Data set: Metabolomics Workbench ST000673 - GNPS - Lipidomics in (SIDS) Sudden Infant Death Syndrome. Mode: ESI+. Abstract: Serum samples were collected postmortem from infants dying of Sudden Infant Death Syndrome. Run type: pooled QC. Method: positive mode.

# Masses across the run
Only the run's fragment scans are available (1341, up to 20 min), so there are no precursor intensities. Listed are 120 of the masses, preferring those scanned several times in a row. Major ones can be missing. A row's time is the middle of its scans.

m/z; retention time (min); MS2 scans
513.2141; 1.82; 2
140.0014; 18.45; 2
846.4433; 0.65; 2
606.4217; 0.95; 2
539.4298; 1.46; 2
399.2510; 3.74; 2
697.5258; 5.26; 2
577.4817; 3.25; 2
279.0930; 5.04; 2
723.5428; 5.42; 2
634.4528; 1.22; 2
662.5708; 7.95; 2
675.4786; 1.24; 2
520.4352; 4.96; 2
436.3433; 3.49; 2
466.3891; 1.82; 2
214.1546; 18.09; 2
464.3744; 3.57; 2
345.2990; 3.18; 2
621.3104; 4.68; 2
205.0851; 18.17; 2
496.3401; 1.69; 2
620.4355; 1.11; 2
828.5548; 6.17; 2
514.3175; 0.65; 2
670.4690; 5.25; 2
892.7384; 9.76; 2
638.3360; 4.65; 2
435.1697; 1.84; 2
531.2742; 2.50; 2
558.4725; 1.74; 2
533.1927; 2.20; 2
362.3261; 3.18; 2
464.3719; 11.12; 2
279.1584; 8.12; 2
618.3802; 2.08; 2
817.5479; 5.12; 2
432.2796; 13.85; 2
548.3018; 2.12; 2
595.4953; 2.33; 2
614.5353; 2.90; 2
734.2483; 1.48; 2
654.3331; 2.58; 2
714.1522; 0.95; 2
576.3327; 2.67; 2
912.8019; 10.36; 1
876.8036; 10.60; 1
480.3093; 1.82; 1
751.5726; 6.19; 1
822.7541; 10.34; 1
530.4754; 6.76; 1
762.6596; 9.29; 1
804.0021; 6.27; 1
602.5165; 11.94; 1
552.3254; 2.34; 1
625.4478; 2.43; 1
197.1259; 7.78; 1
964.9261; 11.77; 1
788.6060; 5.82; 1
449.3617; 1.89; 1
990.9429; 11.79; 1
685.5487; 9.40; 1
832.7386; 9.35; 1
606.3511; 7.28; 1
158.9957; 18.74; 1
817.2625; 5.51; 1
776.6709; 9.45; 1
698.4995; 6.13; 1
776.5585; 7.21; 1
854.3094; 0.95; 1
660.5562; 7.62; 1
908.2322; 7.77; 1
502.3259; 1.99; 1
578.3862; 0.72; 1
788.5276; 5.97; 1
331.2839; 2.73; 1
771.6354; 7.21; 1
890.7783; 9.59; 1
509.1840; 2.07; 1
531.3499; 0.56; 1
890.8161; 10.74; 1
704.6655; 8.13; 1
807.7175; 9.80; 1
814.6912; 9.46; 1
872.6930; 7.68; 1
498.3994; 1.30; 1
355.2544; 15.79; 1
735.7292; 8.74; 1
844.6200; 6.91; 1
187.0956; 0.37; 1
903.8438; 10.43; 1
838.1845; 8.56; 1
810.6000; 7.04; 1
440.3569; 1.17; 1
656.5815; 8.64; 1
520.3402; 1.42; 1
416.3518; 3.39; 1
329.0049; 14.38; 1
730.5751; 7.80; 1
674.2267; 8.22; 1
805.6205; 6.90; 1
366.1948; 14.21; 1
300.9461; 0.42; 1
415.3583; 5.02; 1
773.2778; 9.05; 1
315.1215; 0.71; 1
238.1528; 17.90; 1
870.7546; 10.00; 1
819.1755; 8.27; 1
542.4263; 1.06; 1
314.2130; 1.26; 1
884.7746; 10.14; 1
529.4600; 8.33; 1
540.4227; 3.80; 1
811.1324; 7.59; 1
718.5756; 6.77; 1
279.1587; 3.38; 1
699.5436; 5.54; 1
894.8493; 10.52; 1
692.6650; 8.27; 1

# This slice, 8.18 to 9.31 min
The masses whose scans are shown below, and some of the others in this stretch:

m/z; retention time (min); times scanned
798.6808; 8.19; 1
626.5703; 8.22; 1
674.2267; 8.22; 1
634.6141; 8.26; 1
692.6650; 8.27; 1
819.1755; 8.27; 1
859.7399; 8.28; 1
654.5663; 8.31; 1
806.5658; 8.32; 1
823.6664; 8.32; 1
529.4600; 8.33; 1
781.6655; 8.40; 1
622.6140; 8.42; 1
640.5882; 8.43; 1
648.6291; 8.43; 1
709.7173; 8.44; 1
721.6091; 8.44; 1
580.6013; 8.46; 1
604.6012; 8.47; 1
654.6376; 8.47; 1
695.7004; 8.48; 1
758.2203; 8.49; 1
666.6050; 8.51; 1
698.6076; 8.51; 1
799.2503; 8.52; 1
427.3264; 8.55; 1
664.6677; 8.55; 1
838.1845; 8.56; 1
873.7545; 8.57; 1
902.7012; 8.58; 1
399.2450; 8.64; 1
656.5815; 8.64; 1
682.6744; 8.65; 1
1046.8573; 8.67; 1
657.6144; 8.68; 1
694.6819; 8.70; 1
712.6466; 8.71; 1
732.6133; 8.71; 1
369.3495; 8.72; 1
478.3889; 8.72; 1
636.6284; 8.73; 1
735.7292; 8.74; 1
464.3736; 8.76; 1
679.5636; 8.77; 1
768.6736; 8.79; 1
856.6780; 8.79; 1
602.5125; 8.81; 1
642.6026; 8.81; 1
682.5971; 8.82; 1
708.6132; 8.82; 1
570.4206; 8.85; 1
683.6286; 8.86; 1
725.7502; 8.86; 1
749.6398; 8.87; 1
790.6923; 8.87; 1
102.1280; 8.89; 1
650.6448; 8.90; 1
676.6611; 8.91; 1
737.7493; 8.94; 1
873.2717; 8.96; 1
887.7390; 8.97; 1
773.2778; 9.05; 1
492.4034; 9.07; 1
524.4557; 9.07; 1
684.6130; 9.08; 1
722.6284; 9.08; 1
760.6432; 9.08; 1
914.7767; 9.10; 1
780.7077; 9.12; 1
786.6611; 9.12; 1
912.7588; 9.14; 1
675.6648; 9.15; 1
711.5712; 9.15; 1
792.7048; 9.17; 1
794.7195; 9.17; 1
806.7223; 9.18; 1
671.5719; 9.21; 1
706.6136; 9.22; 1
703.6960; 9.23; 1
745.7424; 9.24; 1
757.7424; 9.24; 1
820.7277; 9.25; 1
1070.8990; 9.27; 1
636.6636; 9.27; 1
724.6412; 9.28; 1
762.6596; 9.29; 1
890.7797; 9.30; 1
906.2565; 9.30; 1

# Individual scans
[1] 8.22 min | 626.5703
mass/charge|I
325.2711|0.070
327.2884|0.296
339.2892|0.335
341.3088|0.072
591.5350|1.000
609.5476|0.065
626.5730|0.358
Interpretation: diacylglycerol; DG 17:0_18:1; C38H72O5; [M+NH4]+. Chain lengths come from the fragments; sn-positions and double-bond positions are open.
Peak assignments: 626.5730 C38H76NO5+ (precursor); 609.5476 C38H73O5+ loss of NH3; 591.5350 C38H71O4+ loss of H2O + NH3; 339.2892 C21H39O3+; 327.2884 C20H39O3+

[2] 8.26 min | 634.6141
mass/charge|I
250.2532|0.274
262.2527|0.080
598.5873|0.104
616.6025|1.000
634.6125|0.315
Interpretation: Ion C41H80NO3+, likely [M+H]+ of C41H79NO3; structure open. Confidence 0.97.
Peak assignments: 634.6125 C41H80NO3+ (precursor); 616.6025 C41H78NO2+ loss of H2O; 262.2527 C18H32N+; 250.2532 C17H32N+

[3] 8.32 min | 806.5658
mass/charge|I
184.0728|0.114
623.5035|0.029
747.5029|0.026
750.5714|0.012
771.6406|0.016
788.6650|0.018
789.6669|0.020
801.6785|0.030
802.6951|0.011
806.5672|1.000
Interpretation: Ion C46H81NO8P+, likely [M+H]+ of C46H80NO8P; structure open. Confidence 0.73.
Peak assignments: 806.5672 C46H81NO8P+ (precursor); 184.0728 C5H15NO4P+

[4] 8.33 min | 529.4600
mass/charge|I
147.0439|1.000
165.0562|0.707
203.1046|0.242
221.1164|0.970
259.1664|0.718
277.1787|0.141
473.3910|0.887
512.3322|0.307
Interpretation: The ion is C35H61O3+. This scan alone may not settle the call.

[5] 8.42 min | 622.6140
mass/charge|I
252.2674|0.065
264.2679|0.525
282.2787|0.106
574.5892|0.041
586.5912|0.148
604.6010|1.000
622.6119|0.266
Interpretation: Level 3: Cer 18:1;O2/22:0 | C40H79NO3 | [M+H]+.
Peak assignments: 622.6119 C40H80NO3+ (precursor); 604.6010 C40H78NO2+ loss of H2O; 586.5912 C40H76NO+ loss of 2 H2O; 574.5892 C39H76NO+ loss of CH4O2; 282.2787 C18H36NO+; 264.2679 C18H34N+; 252.2674 C17H34N+

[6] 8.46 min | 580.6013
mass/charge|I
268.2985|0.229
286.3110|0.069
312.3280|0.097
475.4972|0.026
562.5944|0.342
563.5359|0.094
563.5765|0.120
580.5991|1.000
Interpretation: Ion C38H78NO2+, likely [M+H]+ of C38H77NO2; structure open. Confidence 0.98.
Candidates for C38H77NO2 [M+H]+, with the chance of each: N-(1-hydroxyoctadecan-2-yl)icosanamide, CCCCCCCCCCCCCCCCCCCC(=O)NC(CO)CCCCCCCCCCCCCCCC 46%; N-[(2S,3R)-3-hydroxyoctadecan-2-yl]icosanamide, CCCCCCCCCCCCCCCCCCCC(=O)NC(C)C(O)CCCCCCCCCCCCCCC 9%; something else 45%
Peak assignments: 580.5991 C38H78NO2+ (precursor); 563.5765 C38H75O2+ loss of NH3; 562.5944 C38H76NO+ loss of H2O; 312.3280 C20H42NO+; 286.3110 C18H40NO+; 268.2985 C18H38N+

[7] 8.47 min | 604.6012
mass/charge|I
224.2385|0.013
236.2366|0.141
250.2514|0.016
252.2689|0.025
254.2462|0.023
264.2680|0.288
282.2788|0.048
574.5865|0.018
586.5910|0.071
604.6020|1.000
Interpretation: Appears at about the same time as scan 5, and the two masses fit one molecule, C40H79NO3, as [M+H]+ there and [M+H-H2O]+ here. The ion is then C40H78NO2+.
Peak assignments: 604.6020 C40H78NO2+ (precursor); 586.5910 C40H76NO+ loss of H2O; 282.2788 C18H36NO+; 264.2680 C18H34N+; 252.2689 C17H34N+; 236.2366 C16H30N+; 224.2385 C15H30N+

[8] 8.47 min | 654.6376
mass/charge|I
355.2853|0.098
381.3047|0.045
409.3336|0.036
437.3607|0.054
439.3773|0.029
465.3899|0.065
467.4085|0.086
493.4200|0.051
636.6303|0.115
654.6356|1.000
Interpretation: Likely the lipid Cer 41:0;O3 (C41H83NO4, [M+H]+).

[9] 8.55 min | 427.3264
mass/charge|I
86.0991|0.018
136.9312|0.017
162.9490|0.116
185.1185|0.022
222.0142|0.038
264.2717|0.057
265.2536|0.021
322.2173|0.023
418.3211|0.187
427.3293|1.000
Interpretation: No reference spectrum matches. No confident formula.

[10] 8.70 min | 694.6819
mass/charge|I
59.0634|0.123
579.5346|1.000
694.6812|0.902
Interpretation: Reads as inorganic or metal-containing ion. Confidence 0.80.

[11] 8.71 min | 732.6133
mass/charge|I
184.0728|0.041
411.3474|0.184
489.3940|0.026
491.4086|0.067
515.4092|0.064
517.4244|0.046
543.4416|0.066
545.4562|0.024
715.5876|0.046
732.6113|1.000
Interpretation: Lipid: TG 42:4 (C45H78O6, [M+NH4]+). Only the total of carbons and double bonds is known.
Peak assignments: 732.6113 C45H82NO6+ (precursor); 715.5876 C45H79O6+ loss of NH3; 545.4562 C35H61O4+ loss of C10H21NO2; 543.4416 C35H59O4+ loss of C10H23NO2; 517.4244 C33H57O4+; 515.4092 C33H55O4+; 491.4086 C31H55O4+; 489.3940 C31H53O4+; 411.3474 C25H47O4+

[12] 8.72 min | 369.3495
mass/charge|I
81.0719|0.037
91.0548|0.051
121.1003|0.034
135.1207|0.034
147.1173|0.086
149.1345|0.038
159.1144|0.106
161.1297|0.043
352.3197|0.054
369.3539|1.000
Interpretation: Tentative composition C27H45+. The call may need more than this one scan.

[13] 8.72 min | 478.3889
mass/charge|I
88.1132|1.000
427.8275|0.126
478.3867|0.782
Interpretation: Tentative composition C29H52NO4+. Confidence 0.87.
Peak assignments: 478.3867 C29H52NO4+ (precursor); 88.1132 C5H14N+

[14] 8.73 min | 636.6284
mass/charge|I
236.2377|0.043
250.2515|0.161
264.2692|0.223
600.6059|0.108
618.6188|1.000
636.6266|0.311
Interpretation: The ion is C41H82NO3+. Confidence 1.00. Likely class: Sphingolipids.
Peak assignments: 636.6266 C41H82NO3+ (precursor); 618.6188 C41H80NO2+ loss of H2O; 600.6059 C41H78NO+ loss of 2 H2O; 264.2692 C18H34N+; 250.2515 C17H32N+; 236.2377 C16H30N+

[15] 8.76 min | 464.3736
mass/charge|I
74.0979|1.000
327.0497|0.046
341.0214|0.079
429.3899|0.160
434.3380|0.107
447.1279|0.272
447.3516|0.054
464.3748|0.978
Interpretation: Tentative composition C28H50NO4+. This scan alone may not settle the call.

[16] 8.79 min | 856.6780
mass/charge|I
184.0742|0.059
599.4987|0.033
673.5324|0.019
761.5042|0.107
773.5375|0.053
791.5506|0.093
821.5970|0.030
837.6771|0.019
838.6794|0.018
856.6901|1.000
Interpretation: Tentative composition C49H95NO8P+.

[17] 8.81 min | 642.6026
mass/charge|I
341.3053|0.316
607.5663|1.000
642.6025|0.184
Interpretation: Fragments are those of a diacylglycerol. Mass fits DG 18:0_18:0, C39H76O5, as [M+NH4]+. Branching and the place of the chain on the backbone are not determined.
Peak assignments: 642.6025 C39H80NO5+ (precursor); 607.5663 C39H75O4+ loss of H2O + NH3; 341.3053 C21H41O3+

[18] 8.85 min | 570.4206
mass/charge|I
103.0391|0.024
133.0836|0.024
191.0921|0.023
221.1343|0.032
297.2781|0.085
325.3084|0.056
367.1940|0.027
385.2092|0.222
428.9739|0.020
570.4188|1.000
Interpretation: Tentative composition C28H60NO10+. The call may need more than this one scan. Confidence 0.57.
Candidates for C28H56O10 [M+NH4]+, with the chance of each: CCCCCCCCCCCC(=O)OCCOCCOCCOCCOCCOCCOCCOCCO 37%; something else 63%
Peak assignments: 570.4188 C28H60NO10+ (precursor); 385.2092 C16H33O10+ loss of C12H27N; 297.2781 C19H37O2+; 191.0921 C8H15O5+; 103.0391 C4H7O3+

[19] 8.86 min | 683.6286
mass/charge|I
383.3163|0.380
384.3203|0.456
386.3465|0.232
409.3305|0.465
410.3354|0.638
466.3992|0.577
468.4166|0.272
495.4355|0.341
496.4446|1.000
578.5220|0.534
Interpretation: Tentative composition C41H83N2O5+. Another ion of the same compound would help confirm this.

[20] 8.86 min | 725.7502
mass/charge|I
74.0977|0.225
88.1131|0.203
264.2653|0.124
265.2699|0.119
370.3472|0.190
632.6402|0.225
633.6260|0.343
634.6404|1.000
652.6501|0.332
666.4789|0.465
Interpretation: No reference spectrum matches. No confident formula. Low-mass fragments fit 88.1131 C5H14N+.

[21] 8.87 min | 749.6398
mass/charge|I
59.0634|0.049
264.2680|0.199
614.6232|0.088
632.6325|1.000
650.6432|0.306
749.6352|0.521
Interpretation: Tentative composition C45H85N2O6+. Another ion of the same compound would help confirm this. Confidence 0.79.
Peak assignments: 749.6352 C45H85N2O6+ (precursor); 650.6432 C42H84NO3+ loss of C3HNO3; 632.6325 C42H82NO2+ loss of C3H3NO4; 614.6232 C42H80NO+ loss of C3H5NO5; 264.2680 C18H34N+

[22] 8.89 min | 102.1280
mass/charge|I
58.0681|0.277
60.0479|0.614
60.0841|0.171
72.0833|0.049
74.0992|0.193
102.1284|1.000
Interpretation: Tentative composition C6H16N+. Some main peaks are unassigned, so the spectrum may be mixed.

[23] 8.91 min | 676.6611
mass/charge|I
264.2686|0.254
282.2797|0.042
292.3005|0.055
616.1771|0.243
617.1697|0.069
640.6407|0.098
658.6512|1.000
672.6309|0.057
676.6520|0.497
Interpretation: Tentatively the lipid Cer 44:2;O2 (C44H85NO3, [M+H]+). Confidence 0.57.
Peak assignments: 658.6512 C44H84NO2+ loss of H2O; 640.6407 C44H82NO+ loss of 2 H2O; 292.3005 C20H38N+; 282.2797 C18H36NO+; 264.2686 C18H34N+

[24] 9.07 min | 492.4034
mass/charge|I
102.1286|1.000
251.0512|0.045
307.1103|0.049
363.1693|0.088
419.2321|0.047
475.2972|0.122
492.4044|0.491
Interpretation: Tentative composition C30H54NO4+. The call may need more than this one scan. Confidence 0.66.

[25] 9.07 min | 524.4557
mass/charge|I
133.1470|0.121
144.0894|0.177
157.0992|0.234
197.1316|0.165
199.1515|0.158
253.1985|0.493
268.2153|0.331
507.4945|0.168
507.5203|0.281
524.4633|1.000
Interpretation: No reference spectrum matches. No confident formula.

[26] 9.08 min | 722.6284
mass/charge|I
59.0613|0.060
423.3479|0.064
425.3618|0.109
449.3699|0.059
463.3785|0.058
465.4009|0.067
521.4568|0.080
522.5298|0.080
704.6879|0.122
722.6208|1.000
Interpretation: Precursor ion composition C44H84NO6+; no structure assigned.
Peak assignments: 521.4568 C33H61O4+; 463.3785 C29H51O4+; 425.3618 C26H49O4+; 423.3479 C26H47O4+

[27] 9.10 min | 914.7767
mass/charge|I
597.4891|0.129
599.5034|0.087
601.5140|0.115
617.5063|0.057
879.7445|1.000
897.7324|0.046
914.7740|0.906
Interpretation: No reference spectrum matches. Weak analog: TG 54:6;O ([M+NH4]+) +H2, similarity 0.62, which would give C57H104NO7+. No confident formula. Precursor loses H2O + NH3 to 879.7445.

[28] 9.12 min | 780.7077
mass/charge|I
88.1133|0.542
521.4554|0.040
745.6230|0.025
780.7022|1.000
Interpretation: The ion is C48H94NO6+. This scan alone may not settle the call.

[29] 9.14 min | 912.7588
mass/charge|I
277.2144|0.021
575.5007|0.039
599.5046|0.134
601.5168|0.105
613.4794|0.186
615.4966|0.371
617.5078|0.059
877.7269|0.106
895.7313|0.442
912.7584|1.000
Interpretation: Level 4: C57H102NO7+.
Peak assignments: 912.7584 C57H102NO7+ (precursor); 877.7269 C57H97O6+ loss of H2O + NH3; 615.4966 C39H67O5+; 613.4794 C39H65O5+; 601.5168 C39H69O4+; 599.5046 C39H67O4+; 575.5007 C37H67O4+

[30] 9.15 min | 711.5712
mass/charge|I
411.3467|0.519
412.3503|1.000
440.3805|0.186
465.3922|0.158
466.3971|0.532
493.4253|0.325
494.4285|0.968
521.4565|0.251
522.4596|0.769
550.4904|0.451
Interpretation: Tentative composition C47H76NaO3+. Another ion of the same compound would help confirm this. Some main peaks are unassigned, so the spectrum may be mixed.

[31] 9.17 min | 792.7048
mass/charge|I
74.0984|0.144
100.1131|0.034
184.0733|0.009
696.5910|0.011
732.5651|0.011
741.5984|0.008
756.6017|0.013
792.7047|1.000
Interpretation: Tentative composition C49H94NO6+. This scan alone may not settle the call.

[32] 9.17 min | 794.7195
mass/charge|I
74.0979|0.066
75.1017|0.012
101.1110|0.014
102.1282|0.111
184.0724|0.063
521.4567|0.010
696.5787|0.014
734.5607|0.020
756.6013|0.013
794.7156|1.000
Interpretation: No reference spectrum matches. No confident formula. Low-mass fragments fit 102.1282 C6H16N+.

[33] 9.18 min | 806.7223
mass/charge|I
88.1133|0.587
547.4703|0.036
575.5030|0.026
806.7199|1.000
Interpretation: Tentative composition C50H96NO6+. This scan alone may not settle the call.

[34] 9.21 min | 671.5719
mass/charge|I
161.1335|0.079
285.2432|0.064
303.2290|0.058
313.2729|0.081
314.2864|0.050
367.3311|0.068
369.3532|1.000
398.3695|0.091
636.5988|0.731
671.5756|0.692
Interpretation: Tentatively the lipid CE 20:5 (C47H74O2, [M+H]+). This scan alone may not settle the call. Confidence 0.69.
Peak assignments: 671.5756 C47H75O2+ (precursor); 369.3532 C27H45+; 161.1335 C12H17+

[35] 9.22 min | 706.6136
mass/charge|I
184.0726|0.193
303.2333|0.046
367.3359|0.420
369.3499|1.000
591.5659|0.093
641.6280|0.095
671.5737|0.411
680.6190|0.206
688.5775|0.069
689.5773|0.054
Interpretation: Likely the lipid CE 20:4;O (C47H76O3, [M+NH4]+). This scan alone may not settle the call. Confidence 0.89.
Peak assignments: 671.5737 C47H75O2+ loss of H2O + NH3; 369.3499 C27H45+; 367.3359 C27H43+; 303.2333 C20H31O2+

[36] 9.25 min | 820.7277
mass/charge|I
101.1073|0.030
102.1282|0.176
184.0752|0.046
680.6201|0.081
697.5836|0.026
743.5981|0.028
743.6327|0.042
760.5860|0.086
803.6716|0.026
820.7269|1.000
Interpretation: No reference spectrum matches. No confident formula. Low-mass fragments fit 102.1282 C6H16N+, 101.1073 C5H13N2+.

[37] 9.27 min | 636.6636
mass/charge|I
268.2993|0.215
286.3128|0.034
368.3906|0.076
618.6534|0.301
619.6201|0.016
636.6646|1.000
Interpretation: [M+H]+ of C42H85NO2; a weak lead is N-[(2S,3R)-3-hydroxyoctadecan-2-yl]tetracosanamide, CCCCCCCCCCCCCCCCCCCCCCCC(=O)NC(C)C(O)CCCCCCCCCCCCCCC or something close to it. Confidence 0.53.
Peak assignments: 636.6646 C42H86NO2+ (precursor); 618.6534 C42H84NO+ loss of H2O; 368.3906 C24H50NO+; 268.2993 C18H38N+

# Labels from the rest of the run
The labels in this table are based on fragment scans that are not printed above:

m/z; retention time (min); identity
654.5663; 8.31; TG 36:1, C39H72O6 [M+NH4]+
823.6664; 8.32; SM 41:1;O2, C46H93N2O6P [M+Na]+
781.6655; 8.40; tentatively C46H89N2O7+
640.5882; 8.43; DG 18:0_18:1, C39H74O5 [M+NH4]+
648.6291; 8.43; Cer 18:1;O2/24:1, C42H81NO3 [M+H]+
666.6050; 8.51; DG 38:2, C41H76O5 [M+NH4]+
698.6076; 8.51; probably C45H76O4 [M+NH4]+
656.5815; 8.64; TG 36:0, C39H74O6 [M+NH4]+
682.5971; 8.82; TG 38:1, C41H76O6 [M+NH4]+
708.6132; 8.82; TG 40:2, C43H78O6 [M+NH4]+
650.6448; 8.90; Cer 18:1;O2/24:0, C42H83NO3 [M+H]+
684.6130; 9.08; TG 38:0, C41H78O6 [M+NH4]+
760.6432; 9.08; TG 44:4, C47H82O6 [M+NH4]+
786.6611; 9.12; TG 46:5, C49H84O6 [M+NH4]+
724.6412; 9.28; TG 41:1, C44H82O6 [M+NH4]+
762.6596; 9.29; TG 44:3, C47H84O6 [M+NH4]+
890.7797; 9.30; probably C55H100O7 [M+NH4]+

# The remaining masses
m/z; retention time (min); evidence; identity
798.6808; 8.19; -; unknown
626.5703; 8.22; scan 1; DG 17:0_18:1, C38H72O5 [M+NH4]+
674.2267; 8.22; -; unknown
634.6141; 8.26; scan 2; probably C41H79NO3 [M+H]+
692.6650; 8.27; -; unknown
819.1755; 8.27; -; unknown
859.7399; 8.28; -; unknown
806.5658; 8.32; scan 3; probably C46H80NO8P [M+H]+
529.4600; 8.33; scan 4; probably C35H61O3+
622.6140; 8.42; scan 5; Cer 18:1;O2/22:0, C40H79NO3 [M+H]+
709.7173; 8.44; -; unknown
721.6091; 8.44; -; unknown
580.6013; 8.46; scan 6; probably C38H77NO2 [M+H]+
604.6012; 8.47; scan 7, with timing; probably [M+H-H2O]+ of the molecule that gives 622.6140 (Cer 18:1;O2/22:0)
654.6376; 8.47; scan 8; likely Cer 41:0;O3, C41H83NO4 [M+H]+
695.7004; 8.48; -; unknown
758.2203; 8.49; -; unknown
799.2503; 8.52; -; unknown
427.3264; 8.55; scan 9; unknown
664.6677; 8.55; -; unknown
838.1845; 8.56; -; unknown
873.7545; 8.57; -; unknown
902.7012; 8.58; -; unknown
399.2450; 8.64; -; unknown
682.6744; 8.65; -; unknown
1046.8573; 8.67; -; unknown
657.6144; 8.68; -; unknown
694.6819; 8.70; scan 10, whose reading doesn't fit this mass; unknown
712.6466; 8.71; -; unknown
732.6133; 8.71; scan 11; TG 42:4, C45H78O6 [M+NH4]+
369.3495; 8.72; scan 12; tentatively C27H45+
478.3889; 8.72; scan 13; tentatively C29H52NO4+
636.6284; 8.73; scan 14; C41H82NO3+
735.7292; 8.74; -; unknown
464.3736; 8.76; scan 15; tentatively C28H50NO4+
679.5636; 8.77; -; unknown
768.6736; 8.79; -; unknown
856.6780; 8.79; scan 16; tentatively C49H95NO8P+
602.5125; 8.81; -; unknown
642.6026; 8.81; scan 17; DG 18:0_18:0, C39H76O5 [M+NH4]+
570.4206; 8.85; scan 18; tentatively C28H60NO10+
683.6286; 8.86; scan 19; tentatively C41H83N2O5+
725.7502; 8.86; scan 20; unknown
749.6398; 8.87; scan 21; tentatively C45H85N2O6+
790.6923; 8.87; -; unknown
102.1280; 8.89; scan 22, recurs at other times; tentatively C6H16N+ (the spectrum may be mixed) (perhaps background, or a peak's tail)
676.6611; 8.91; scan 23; tentatively Cer 44:2;O2, C44H85NO3 [M+H]+
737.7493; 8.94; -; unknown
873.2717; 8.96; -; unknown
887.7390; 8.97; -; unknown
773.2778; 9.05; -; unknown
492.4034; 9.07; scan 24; tentatively C30H54NO4+
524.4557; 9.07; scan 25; unknown
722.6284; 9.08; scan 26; C44H84NO6+
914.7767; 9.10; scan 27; unknown
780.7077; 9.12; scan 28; probably C48H94NO6+
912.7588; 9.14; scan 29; C57H102NO7+
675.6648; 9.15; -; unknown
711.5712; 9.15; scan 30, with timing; probably [M+Na]+ of the molecule that gives 706.6136 (likely CE 20:4;O)
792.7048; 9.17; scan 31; tentatively C49H94NO6+
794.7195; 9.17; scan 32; unknown
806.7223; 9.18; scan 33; tentatively C50H96NO6+
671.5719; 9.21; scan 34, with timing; tentatively CE 20:5, C47H74O2 [M+H]+, though it may just be [M+H-H2O]+ of the molecule that gives 706.6136 (likely CE 20:4;O)
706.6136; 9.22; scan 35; likely CE 20:4;O, C47H76O3 [M+NH4]+
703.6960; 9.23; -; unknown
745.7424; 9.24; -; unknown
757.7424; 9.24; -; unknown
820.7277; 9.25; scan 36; unknown
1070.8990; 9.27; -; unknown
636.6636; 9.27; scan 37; tentatively N-[(2S,3R)-3-hydroxyoctadecan-2-yl]tetracosanamide or an isomer, C42H85NO2 [M+H]+
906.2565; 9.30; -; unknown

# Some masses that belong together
- At 8.42 min, 2 masses probably come from one molecule, Cer 18:1;O2/22:0 (C40H79NO3): 622.6140 [M+H]+ and 604.6012 [M+H-H2O]+.
- At 9.22 min, 2 masses probably come from one molecule, likely CE 20:4;O (C47H76O3): 706.6136 [M+NH4]+ and 711.5712 [M+Na]+.